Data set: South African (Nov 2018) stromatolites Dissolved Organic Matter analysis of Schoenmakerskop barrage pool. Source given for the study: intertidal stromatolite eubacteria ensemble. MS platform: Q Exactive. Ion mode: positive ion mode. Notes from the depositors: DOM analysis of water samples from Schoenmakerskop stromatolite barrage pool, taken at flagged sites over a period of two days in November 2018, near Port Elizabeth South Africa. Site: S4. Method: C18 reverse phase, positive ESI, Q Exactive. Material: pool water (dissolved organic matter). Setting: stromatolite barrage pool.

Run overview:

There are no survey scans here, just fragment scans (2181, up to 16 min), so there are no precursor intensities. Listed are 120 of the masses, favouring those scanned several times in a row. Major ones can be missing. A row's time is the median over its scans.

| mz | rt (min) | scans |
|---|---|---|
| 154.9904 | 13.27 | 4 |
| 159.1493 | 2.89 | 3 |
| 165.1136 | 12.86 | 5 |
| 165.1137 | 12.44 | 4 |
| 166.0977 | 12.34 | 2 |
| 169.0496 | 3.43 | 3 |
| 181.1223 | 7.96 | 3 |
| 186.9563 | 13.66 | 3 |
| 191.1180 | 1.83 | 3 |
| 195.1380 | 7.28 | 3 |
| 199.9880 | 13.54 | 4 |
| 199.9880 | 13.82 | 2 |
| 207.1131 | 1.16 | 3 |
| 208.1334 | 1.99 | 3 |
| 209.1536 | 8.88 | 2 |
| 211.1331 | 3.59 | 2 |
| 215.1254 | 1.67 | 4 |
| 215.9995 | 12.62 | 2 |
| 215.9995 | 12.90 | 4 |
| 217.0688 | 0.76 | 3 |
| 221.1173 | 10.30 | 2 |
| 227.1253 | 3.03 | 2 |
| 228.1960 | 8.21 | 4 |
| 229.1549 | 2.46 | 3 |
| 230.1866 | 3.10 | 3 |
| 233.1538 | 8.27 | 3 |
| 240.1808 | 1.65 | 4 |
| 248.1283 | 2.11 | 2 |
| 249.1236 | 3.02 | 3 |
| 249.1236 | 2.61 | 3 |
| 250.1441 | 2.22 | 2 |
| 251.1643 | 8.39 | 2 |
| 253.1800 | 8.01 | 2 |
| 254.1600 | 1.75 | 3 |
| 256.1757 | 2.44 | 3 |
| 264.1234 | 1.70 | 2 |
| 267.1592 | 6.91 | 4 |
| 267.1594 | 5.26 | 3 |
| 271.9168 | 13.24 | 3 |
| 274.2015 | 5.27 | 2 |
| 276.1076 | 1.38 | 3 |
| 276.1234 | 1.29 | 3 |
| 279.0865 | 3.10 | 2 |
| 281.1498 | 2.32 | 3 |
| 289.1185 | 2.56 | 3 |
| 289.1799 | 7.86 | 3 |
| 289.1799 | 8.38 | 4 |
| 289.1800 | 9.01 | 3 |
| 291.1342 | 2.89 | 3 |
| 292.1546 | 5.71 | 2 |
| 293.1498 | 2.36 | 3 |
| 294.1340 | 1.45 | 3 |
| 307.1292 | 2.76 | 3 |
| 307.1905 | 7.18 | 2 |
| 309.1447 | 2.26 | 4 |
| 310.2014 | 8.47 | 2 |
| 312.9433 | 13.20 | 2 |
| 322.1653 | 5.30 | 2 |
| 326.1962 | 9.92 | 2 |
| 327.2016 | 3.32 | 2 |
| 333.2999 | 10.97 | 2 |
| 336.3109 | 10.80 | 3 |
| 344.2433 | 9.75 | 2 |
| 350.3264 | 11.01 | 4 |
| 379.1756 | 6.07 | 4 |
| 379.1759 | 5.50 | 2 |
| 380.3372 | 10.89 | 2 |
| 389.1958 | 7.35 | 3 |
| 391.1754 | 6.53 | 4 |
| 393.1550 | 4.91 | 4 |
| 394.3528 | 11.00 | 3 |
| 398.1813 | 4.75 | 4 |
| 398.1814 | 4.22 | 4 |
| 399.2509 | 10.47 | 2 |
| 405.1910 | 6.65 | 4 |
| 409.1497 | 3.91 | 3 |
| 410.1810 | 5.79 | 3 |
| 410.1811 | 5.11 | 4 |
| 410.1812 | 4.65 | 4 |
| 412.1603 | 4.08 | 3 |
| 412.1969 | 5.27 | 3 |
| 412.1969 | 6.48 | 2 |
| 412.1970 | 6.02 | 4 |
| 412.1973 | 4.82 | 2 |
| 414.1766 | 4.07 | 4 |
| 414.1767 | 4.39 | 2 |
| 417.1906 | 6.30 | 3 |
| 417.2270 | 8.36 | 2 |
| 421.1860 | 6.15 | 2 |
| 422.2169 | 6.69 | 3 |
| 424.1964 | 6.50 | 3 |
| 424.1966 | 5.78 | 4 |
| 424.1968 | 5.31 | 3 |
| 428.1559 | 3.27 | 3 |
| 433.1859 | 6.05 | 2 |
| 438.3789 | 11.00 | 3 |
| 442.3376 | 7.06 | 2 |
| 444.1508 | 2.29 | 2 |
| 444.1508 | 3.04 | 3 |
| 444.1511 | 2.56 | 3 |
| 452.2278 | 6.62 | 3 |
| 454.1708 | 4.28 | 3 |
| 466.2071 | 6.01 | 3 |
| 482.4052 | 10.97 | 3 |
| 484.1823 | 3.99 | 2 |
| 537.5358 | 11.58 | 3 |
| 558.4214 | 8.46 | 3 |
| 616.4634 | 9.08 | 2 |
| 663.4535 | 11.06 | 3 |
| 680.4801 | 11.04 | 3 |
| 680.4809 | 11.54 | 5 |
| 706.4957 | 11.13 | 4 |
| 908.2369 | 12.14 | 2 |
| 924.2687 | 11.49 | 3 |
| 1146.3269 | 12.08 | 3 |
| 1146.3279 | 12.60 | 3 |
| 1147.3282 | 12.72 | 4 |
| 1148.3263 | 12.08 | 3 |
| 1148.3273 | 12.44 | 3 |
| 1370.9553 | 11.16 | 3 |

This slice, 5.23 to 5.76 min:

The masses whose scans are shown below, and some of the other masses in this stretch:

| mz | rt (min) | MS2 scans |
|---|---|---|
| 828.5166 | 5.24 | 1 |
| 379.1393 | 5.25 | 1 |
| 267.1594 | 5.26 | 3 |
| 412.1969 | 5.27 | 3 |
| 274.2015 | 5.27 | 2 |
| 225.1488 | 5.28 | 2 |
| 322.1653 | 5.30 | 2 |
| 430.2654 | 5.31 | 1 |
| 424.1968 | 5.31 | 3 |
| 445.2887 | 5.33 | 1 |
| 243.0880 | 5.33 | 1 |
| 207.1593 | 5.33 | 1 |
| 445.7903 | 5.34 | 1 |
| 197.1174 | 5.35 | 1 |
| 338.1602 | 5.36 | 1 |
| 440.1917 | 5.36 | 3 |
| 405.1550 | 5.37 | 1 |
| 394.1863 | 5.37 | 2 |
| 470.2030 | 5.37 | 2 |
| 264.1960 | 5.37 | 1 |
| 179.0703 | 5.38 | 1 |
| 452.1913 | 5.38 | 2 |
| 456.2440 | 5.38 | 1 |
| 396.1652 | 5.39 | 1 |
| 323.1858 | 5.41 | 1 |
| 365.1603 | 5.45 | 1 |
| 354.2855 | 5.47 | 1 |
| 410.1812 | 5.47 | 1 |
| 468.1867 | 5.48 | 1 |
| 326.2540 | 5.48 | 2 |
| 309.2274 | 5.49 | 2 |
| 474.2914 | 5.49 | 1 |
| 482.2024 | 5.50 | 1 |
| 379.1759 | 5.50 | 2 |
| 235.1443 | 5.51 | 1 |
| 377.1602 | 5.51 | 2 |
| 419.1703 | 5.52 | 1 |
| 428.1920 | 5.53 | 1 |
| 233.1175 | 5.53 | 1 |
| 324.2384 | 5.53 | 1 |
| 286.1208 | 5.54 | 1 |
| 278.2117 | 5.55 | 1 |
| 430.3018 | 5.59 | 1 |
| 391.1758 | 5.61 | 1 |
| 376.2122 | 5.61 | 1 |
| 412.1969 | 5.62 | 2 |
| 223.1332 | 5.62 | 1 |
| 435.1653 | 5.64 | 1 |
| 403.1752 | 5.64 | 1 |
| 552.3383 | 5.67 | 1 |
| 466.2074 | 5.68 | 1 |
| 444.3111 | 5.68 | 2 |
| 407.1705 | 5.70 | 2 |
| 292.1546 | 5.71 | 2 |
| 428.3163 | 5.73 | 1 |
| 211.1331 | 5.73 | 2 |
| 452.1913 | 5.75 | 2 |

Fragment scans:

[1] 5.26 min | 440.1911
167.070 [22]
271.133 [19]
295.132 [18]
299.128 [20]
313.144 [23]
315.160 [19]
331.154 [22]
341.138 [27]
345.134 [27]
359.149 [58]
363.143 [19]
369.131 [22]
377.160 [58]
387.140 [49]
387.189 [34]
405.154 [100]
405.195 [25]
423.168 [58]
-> The ion is C21H30NO9+. Confidence 1.00.
Annotated peaks: 167.070: C9H11O3+ | 271.133: C17H19O3+ | 295.132: C19H19O3+ | 299.128: C18H19O4+ | 313.144: C19H21O4+ | 315.160: C19H23O4+ | 331.154: C19H23O5+ | 341.138: C20H21O5+ | 345.134: C19H21O6+ | 359.149: C20H23O6+ | 363.143: C19H23O7+ | 377.160: C20H25O7+ | 387.189: C18H29NO8+• | 405.154: C21H25O8+

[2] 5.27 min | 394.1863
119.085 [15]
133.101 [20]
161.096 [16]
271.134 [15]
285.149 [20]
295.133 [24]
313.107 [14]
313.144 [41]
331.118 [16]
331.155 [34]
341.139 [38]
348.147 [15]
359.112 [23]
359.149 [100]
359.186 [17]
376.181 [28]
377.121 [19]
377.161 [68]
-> Likely formula C20H24O7 ([M+NH4]+, ion C20H28NO7+). Confidence 0.96.
Annotated peaks: 119.085: C9H11+ | 161.096: C11H13O+ | 271.134: C17H19O3+ | 285.149: C18H21O3+ | 295.133: C19H19O3+ | 313.107: C18H17O5+ | 313.144: C19H21O4+ | 331.118: C18H19O6+ | 331.155: C19H23O5+ | 341.139: C20H21O5+ | 359.149: C20H23O6+ | 377.161: C20H25O7+

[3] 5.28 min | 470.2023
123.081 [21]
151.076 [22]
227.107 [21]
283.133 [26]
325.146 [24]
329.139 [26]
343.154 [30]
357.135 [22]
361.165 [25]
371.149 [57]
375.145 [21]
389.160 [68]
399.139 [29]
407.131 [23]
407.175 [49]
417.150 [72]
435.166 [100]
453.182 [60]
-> Likely formula C22H28O10 ([M+NH4]+, ion C22H32NO10+). Confidence 0.91.
Annotated peaks: 123.081: C8H11O+ | 151.076: C9H11O2+ | 227.107: C15H15O2+ | 329.139: C19H21O5+ | 343.154: C20H23O5+ | 361.165: C20H25O6+ | 371.149: C21H23O6+ | 375.145: C20H23O7+ | 389.160: C21H25O7+ | 435.166: C22H27O9+

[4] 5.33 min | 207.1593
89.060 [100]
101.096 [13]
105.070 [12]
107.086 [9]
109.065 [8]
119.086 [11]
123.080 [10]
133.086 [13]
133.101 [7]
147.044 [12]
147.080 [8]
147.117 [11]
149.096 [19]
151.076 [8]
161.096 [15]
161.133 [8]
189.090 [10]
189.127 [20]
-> Tentatively Triethylene glycol monobutyl ether, CCCCOCCOCCOCCO or a related isomer (C10H22O4, [M+H]+). Confidence 0.62. Likely class: Organooxygen compounds.
Annotated peaks: 89.060: C4H9O2+ | 101.096: C6H13O+ | 105.070: C8H9+ | 107.086: C8H11+ | 109.065: C7H9O+ | 119.086: C9H11+ | 123.080: C8H11O+

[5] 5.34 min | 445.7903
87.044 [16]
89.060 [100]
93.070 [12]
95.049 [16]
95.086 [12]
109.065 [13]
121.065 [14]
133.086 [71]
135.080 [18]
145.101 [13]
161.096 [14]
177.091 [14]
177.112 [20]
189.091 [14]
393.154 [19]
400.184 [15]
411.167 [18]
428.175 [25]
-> By mass alone: 145.101 C11H13+, 121.065 C8H9O+, 109.065 C7H9O+, 95.086 C7H11+, 95.049 C6H7O+, 93.070 C7H9+, 89.060 C4H9O2+, 87.044 C4H7O2+.

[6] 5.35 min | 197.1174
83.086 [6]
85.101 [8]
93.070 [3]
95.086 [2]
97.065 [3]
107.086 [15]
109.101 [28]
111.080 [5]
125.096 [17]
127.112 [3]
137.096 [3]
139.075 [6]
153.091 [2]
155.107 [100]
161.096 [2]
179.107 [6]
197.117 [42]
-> The ion is C11H17O3+. Confidence 1.00.
Annotated peaks: 83.086: C6H11+ | 85.101: C6H13+ | 107.086: C8H11+ | 109.101: C8H13+ | 111.080: C7H11O+ | 125.096: C8H13O+ | 139.075: C8H11O2+ | 155.107: C9H15O2+ | 179.107: C11H15O2+ | 197.117: C11H17O3+ precursor

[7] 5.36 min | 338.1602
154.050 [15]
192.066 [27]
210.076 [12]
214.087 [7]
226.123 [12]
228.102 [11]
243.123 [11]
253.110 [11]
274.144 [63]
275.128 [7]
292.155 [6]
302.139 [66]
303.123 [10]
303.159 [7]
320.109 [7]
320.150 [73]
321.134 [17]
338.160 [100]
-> Likely formula C17H23NO6 ([M+H]+, ion C17H24NO6+). Confidence 0.84.
Annotated peaks: 154.050: C7H8NO3+ | 192.066: C10H10NO3+ | 210.076: C10H12NO4+ | 226.123: C15H16NO+ | 228.102: C14H14NO2+ | 243.123: C12H19O5+ | 253.110: C16H15NO2+• | 274.144: C16H20NO3+ | 275.128: C16H19O4+ | 292.155: C16H22NO4+ | 302.139: C17H20NO4+ | 303.123: C17H19O5+ | 320.150: C17H22NO5+ | 321.134: C17H21O6+ | 338.160: C17H24NO6+ precursor

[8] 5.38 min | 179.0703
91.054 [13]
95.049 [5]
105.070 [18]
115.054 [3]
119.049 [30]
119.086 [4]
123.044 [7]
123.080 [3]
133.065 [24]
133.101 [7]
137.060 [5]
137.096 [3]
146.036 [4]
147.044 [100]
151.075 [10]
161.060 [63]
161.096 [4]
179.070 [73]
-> Neutral formula C10H10O3 ([M+H]+); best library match Coniferyl aldehyde, SMILES COc1cc(C=CC=O)ccc1O.
Annotated peaks: 91.054: C7H7+ benzyl/tropylium | 95.049: C6H7O+ | 105.070: C8H9+ | 115.054: C9H7+ | 119.049: C8H7O+ | 123.044: C7H7O2+ (piece *c1ccc(O)c(OC)c1) | 133.065: C9H9O+ | 137.060: C8H9O2+ | 147.044: C9H7O2+ coumaroyl acylium | 161.060: C10H9O2+ | 179.070: C10H11O3+ precursor

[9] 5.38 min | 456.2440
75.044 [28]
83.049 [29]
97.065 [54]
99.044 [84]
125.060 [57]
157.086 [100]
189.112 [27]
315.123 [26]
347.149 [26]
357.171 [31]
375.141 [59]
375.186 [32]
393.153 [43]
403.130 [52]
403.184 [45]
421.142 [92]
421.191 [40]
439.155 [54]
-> Likely formula C19H34O11 ([M+NH4]+, ion C19H38NO11+).

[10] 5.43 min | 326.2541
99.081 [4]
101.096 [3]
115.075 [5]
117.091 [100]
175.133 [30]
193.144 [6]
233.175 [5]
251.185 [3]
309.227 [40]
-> Tentatively PPG (5), CC(O)COC(C)COC(C)COC(C)COC(C)CO or a related isomer (C15H32O6, [M+NH4]+). Confidence 0.57. Likely class: Organooxygen compounds.
Possible structures for C15H32O6 [M+NH4]+ (probability): PPG (5), CC(O)COC(C)COC(C)COC(C)COC(C)CO 0.33 | OCCCOCCCOCCCOCCCOCCCO 0.22 | CC(O)COCC(C)OCC(C)OCC(C)OCC(C)O (in silico) 0.06 | CC(O)COC(C)COCC(C)OCC(C)OCC(C)O 0.04 | CC(O)COCC(C)OC(C)COCC(C)OC(C)CO 0.03 | something else 0.32
Annotated peaks: 115.075: C6H11O2+ | 117.091: C6H13O2+ | 175.133: C9H19O3+ | 193.144: C9H21O4+ | 233.175: C12H25O4+ | 309.227: C15H33O6+

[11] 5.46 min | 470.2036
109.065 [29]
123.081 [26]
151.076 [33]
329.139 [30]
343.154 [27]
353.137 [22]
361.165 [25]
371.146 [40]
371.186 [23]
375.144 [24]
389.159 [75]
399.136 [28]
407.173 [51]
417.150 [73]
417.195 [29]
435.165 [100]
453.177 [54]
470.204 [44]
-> Likely formula C22H28O10 ([M+NH4]+, ion C22H32NO10+). Confidence 0.91.
Annotated peaks: 109.065: C7H9O+ | 123.081: C8H11O+ | 151.076: C9H11O2+ | 329.139: C19H21O5+ | 343.154: C20H23O5+ | 353.137: C21H21O5+ | 361.165: C20H25O6+ | 375.144: C20H23O7+ | 389.159: C21H25O7+ | 435.165: C22H27O9+ | 453.177: C22H29O10+ | 470.204: C22H32NO10+ precursor

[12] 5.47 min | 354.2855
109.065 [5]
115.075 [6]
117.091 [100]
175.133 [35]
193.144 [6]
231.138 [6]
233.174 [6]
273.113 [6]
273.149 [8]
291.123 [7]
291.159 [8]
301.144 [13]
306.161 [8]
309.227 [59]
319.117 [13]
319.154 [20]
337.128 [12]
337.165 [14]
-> Likely formula C17H36O6 ([M+NH4]+, ion C17H40NO6+). Confidence 0.91.
Possible structures for C17H36O6 [M+NH4]+ (probability): CCOCC(C)OCC(C)OCC(C)OCC(C)OCC(C)O 0.10 | CCOC(C)COC(C)COC(C)COC(C)COC(C)CO 0.06 | something else 0.84
Annotated peaks: 109.065: C7H9O+ | 115.075: C6H11O2+ | 117.091: C6H13O2+ | 175.133: C9H19O3+ | 193.144: C9H21O4+ | 309.227: C15H33O6+

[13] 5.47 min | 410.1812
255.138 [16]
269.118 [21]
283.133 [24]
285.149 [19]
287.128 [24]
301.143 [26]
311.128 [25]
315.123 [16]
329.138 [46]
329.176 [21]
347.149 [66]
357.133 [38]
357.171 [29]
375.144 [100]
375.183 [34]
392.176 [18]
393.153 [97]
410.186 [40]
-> Likely formula C20H24O8 ([M+NH4]+, ion C20H28NO8+). Confidence 0.96.
Annotated peaks: 255.138: C17H19O2+ | 269.118: C17H17O3+ | 283.133: C18H19O3+ | 285.149: C18H21O3+ | 287.128: C17H19O4+ | 301.143: C18H21O4+ | 311.128: C19H19O4+ | 315.123: C18H19O5+ | 329.138: C19H21O5+ | 347.149: C19H23O6+ | 357.133: C20H21O6+ | 375.144: C20H23O7+ | 410.186: C20H28NO8+ precursor

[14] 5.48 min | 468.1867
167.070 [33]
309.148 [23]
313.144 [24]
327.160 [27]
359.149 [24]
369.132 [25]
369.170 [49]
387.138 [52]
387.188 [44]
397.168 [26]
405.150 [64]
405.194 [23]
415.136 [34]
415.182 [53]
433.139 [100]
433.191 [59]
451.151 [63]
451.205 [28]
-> Likely formula C22H26O10 ([M+NH4]+, ion C22H30NO10+).

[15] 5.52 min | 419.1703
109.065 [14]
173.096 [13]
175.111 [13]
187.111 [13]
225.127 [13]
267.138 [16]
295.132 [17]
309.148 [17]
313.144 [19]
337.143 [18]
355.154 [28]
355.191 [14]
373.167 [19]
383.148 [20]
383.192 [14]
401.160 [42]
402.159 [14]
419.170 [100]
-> The ion is C22H27O8+. Confidence 0.93.
Annotated peaks: 109.065: C7H9O+ | 173.096: C12H13O+ | 175.111: C12H15O+ | 187.111: C13H15O+ | 225.127: C16H17O+ | 267.138: C18H19O2+ | 295.132: C19H19O3+ | 309.148: C20H21O3+ | 313.144: C19H21O4+ | 337.143: C21H21O4+ | 355.154: C21H23O5+ | 401.160: C22H25O7+ | 419.170: C22H27O8+ precursor

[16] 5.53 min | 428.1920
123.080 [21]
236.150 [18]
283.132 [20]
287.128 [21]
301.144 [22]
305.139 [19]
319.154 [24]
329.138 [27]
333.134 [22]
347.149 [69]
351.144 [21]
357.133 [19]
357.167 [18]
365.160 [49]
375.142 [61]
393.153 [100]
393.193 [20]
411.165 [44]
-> Likely formula C20H26O9 ([M+NH4]+, ion C20H30NO9+). Confidence 0.95.
Annotated peaks: 123.080: C8H11O+ | 236.150: C10H22NO5+ | 283.132: C18H19O3+ | 287.128: C17H19O4+ | 301.144: C18H21O4+ | 305.139: C17H21O5+ | 319.154: C18H23O5+ | 329.138: C19H21O5+ | 333.134: C18H21O6+ | 347.149: C19H23O6+ | 351.144: C18H23O7+ | 357.133: C20H21O6+ | 365.160: C19H25O7+ | 393.153: C20H25O8+ | 411.165: C20H27O9+

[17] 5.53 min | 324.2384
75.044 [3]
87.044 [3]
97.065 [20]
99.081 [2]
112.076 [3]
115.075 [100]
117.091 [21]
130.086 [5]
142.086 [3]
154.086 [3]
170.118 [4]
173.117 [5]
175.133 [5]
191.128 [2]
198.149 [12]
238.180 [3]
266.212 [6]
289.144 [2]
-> Likely formula C15H30O6 ([M+NH4]+, ion C15H34NO6+). Confidence 0.98.
Annotated peaks: 97.065: C6H9O+ | 115.075: C6H11O2+ | 117.091: C6H13O2+ | 173.117: C9H17O3+ | 175.133: C9H19O3+

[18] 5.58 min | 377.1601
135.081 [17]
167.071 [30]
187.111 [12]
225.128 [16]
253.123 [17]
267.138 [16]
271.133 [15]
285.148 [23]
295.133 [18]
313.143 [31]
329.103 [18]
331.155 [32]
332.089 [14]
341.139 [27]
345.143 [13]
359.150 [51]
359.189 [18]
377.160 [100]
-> The ion is C20H25O7+. Confidence 1.00.
Annotated peaks: 167.071: C9H11O3+ | 187.111: C13H15O+ | 225.128: C16H17O+ | 253.123: C17H17O2+ | 267.138: C18H19O2+ | 271.133: C17H19O3+ | 285.148: C18H21O3+ | 295.133: C19H19O3+ | 313.143: C19H21O4+ | 329.103: C18H17O6+ | 331.155: C19H23O5+ | 341.139: C20H21O5+ | 359.150: C20H23O6+ | 377.160: C20H25O7+ precursor

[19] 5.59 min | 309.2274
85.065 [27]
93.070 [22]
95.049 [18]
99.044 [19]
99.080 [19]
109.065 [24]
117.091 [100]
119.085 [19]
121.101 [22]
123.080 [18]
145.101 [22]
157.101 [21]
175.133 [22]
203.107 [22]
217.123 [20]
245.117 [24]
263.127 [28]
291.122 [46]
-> Elutes with scan 10, and the two masses fit one molecule, C15H32O6, as [M+NH4]+ there and [M+H]+ here. That would make the ion C15H33O6+.
Annotated peaks: 85.065: C5H9O+ | 93.070: C7H9+ | 95.049: C6H7O+ | 99.044: C5H7O2+ | 99.080: C6H11O+ | 109.065: C7H9O+ | 117.091: C6H13O2+ | 119.085: C9H11+ | 123.080: C8H11O+ | 145.101: C11H13+ | 157.101: C12H13+ | 175.133: C9H19O3+

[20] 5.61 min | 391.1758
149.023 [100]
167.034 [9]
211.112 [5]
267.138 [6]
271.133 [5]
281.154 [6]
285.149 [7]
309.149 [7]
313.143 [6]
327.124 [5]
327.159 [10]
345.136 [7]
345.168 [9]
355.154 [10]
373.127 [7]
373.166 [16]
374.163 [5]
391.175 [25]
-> Likely formula C21H26O7 ([M+H]+, ion C21H27O7+). Confidence 0.76.
Possible structures for C21H26O7 [M+H]+ (probability): Salvinorin B, COC(=O)C1CC(O)C(=O)C2C1(C)CCC1C(=O)OC(c3ccoc3)CC12C 0.24 | C=C1CC23CC1(O)CCC2C12C=COC(O1)C(C)(C(=O)OC)C2C3C(=O)OC 0.10 | CCOC(=O)C1CC(O)CC2C1C1CC3(OC(c4ccoc4)CC23C)C(=O)O1 0.06 | something else 0.60
Annotated peaks: 149.023: C8H5O3+ | 167.034: C8H7O4+ | 211.112: C15H15O+ | 267.138: C18H19O2+ | 271.133: C17H19O3+ | 281.154: C19H21O2+ | 285.149: C18H21O3+ | 309.149: C20H21O3+ | 313.143: C19H21O4+ | 327.124: C19H19O5+ | 327.159: C20H23O4+ | 355.154: C21H23O5+ | 391.175: C21H27O7+ precursor

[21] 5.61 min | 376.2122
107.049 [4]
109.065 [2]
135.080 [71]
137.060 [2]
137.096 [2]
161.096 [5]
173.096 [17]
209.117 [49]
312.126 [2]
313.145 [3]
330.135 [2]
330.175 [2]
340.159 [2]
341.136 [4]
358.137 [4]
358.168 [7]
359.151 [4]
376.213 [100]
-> The ion is C21H30NO5+. Confidence 1.00. Likely class: Benzene and substituted derivatives.
Annotated peaks: 107.049: C7H7O+ | 161.096: C11H13O+ | 173.096: C12H13O+ | 209.117: C12H17O3+ | 376.213: C21H30NO5+ precursor

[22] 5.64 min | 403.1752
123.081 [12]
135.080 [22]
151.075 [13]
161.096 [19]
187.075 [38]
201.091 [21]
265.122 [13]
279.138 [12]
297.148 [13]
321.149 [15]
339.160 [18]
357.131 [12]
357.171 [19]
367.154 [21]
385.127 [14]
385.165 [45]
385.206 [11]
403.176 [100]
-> The ion is C22H27O7+. Confidence 1.00.
Annotated peaks: 123.081: C8H11O+ | 151.075: C9H11O2+ | 161.096: C11H13O+ | 187.075: C12H11O2+ | 201.091: C13H13O2+ | 265.122: C18H17O2+ | 279.138: C19H19O2+ | 297.148: C19H21O3+ | 321.149: C21H21O3+ | 339.160: C21H23O4+ | 367.154: C22H23O5+ | 385.165: C22H25O6+ | 403.176: C22H27O7+ precursor

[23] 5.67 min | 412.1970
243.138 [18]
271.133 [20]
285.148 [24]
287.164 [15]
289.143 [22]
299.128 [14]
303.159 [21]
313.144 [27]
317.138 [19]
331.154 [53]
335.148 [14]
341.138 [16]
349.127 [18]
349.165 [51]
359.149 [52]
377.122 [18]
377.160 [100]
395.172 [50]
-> Likely formula C20H26O8 ([M+NH4]+, ion C20H30NO8+). Confidence 0.95.
Annotated peaks: 243.138: C16H19O2+ | 271.133: C17H19O3+ | 285.148: C18H21O3+ | 287.164: C18H23O3+ | 289.143: C17H21O4+ | 299.128: C18H19O4+ | 303.159: C18H23O4+ | 313.144: C19H21O4+ | 317.138: C18H21O5+ | 331.154: C19H23O5+ | 335.148: C18H23O6+ | 341.138: C20H21O5+ | 349.127: C18H21O7+ | 349.165: C19H25O6+ | 359.149: C20H23O6+ | 377.160: C20H25O7+

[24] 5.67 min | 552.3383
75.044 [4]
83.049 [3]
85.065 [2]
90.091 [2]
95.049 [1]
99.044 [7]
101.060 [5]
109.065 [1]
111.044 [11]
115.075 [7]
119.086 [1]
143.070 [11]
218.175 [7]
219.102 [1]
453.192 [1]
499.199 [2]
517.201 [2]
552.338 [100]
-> Ranked ion formulas (unconfirmed): C26H50NO11+, score 0.77. If C26H50NO11+: fragments: 219.102 C13H15O3+, 218.175 C11H24NO3+, 143.070 C7H11O3+, 119.086 C9H11+, 115.075 C6H11O2+, 111.044 C6H7O2+, 109.065 C7H9O+, 101.060 C5H9O2+, 99.044 C5H7O2+, 95.049 C6H7O+, 85.065 C5H9O+, 83.049 C5H7O+, 75.044 C3H7O2+.

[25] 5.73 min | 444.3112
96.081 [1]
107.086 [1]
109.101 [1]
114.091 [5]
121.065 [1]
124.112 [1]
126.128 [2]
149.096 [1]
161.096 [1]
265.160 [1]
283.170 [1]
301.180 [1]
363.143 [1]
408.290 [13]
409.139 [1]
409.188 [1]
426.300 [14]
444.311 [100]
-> The ion is C27H42NO4+. Confidence 1.00.
Annotated peaks: 107.086: C8H11+ | 109.101: C8H13+ | 114.091: C6H12NO+ | 124.112: C8H14N+ | 126.128: C8H16N+ | 161.096: C11H13O+ | 283.170: C19H23O2+ | 301.180: C19H25O3+ | 408.290: C27H38NO2+ | 426.300: C27H40NO3+ | 444.311: C27H42NO4+ precursor

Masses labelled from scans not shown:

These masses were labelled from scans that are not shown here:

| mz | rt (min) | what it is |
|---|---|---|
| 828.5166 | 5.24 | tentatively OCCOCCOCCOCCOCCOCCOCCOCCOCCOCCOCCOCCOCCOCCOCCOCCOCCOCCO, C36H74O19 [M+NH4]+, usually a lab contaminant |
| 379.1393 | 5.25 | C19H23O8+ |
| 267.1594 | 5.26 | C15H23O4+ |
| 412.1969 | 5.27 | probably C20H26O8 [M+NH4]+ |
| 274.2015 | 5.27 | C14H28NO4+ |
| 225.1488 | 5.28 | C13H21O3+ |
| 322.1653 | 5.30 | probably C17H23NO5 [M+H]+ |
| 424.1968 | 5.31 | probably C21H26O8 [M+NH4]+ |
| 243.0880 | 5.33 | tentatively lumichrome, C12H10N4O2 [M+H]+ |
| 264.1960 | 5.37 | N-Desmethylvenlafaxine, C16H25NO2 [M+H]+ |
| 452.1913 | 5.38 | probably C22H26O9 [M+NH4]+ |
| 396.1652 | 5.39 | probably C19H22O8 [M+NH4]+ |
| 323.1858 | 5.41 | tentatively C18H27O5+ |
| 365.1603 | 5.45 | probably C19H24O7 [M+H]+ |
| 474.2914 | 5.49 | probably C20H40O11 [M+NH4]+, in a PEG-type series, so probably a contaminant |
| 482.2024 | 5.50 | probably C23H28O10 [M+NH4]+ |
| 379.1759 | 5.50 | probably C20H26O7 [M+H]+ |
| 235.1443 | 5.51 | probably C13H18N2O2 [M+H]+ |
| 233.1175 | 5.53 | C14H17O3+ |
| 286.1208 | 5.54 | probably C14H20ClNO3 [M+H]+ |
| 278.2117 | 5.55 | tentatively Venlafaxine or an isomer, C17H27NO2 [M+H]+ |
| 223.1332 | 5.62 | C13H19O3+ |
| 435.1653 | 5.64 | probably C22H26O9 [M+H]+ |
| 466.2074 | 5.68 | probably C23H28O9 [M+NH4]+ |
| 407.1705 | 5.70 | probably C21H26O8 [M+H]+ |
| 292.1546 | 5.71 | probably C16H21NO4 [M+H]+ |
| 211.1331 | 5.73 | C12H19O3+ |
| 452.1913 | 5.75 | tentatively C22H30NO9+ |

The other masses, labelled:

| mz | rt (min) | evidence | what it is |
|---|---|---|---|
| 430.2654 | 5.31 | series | likely a PEG-type polymer or detergent, in a series with steps of C2H4O |
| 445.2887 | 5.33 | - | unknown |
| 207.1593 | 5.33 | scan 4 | tentatively Triethylene glycol monobutyl ether or an isomer, C10H22O4 [M+H]+, usually a lab contaminant |
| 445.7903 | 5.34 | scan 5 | unknown |
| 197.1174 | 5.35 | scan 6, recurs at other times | C11H17O3+ (perhaps background, or a peak's tail) |
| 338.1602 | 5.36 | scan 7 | probably C17H23NO6 [M+H]+ |
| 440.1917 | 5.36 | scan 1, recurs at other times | C21H30NO9+ (perhaps background, or a peak's tail) |
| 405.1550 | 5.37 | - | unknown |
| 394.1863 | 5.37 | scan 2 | probably C20H24O7 [M+NH4]+ |
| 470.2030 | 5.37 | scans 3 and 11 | probably C22H28O10 [M+NH4]+ |
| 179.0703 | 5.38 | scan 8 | putatively Coniferyl aldehyde, C10H10O3 [M+H]+ |
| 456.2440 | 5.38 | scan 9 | probably C19H34O11 [M+NH4]+ |
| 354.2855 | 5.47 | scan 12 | probably C17H36O6 [M+NH4]+ |
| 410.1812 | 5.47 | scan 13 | probably C20H24O8 [M+NH4]+ |
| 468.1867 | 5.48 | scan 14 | probably C22H26O10 [M+NH4]+ |
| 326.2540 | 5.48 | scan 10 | tentatively PPG (5) or an isomer, C15H32O6 [M+NH4]+, usually a lab contaminant |
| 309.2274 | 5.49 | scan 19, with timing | probably [M+H]+ of the molecule that gives 326.2540 (tentatively PPG (5) or an isomer), usually a lab contaminant |
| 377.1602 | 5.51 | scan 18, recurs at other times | C20H25O7+ (perhaps background, or a peak's tail) |
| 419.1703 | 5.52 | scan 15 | C22H27O8+ |
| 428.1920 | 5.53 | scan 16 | probably C20H26O9 [M+NH4]+ |
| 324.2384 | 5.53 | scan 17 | probably C15H30O6 [M+NH4]+ |
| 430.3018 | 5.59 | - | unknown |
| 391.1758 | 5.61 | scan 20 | probably C21H26O7 [M+H]+ |
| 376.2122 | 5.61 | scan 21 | C21H30NO5+ |
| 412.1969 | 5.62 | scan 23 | probably C20H26O8 [M+NH4]+ |
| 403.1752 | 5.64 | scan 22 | C22H27O7+ |
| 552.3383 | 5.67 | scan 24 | unknown |
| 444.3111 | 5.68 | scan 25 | C27H42NO4+ |
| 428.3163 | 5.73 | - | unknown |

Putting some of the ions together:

- At 5.48 min, 2 masses probably come from one molecule, tentatively PPG (5) or an isomer (C15H32O6), usually a lab contaminant: 326.2540 [M+NH4]+ and 309.2274 [M+H]+.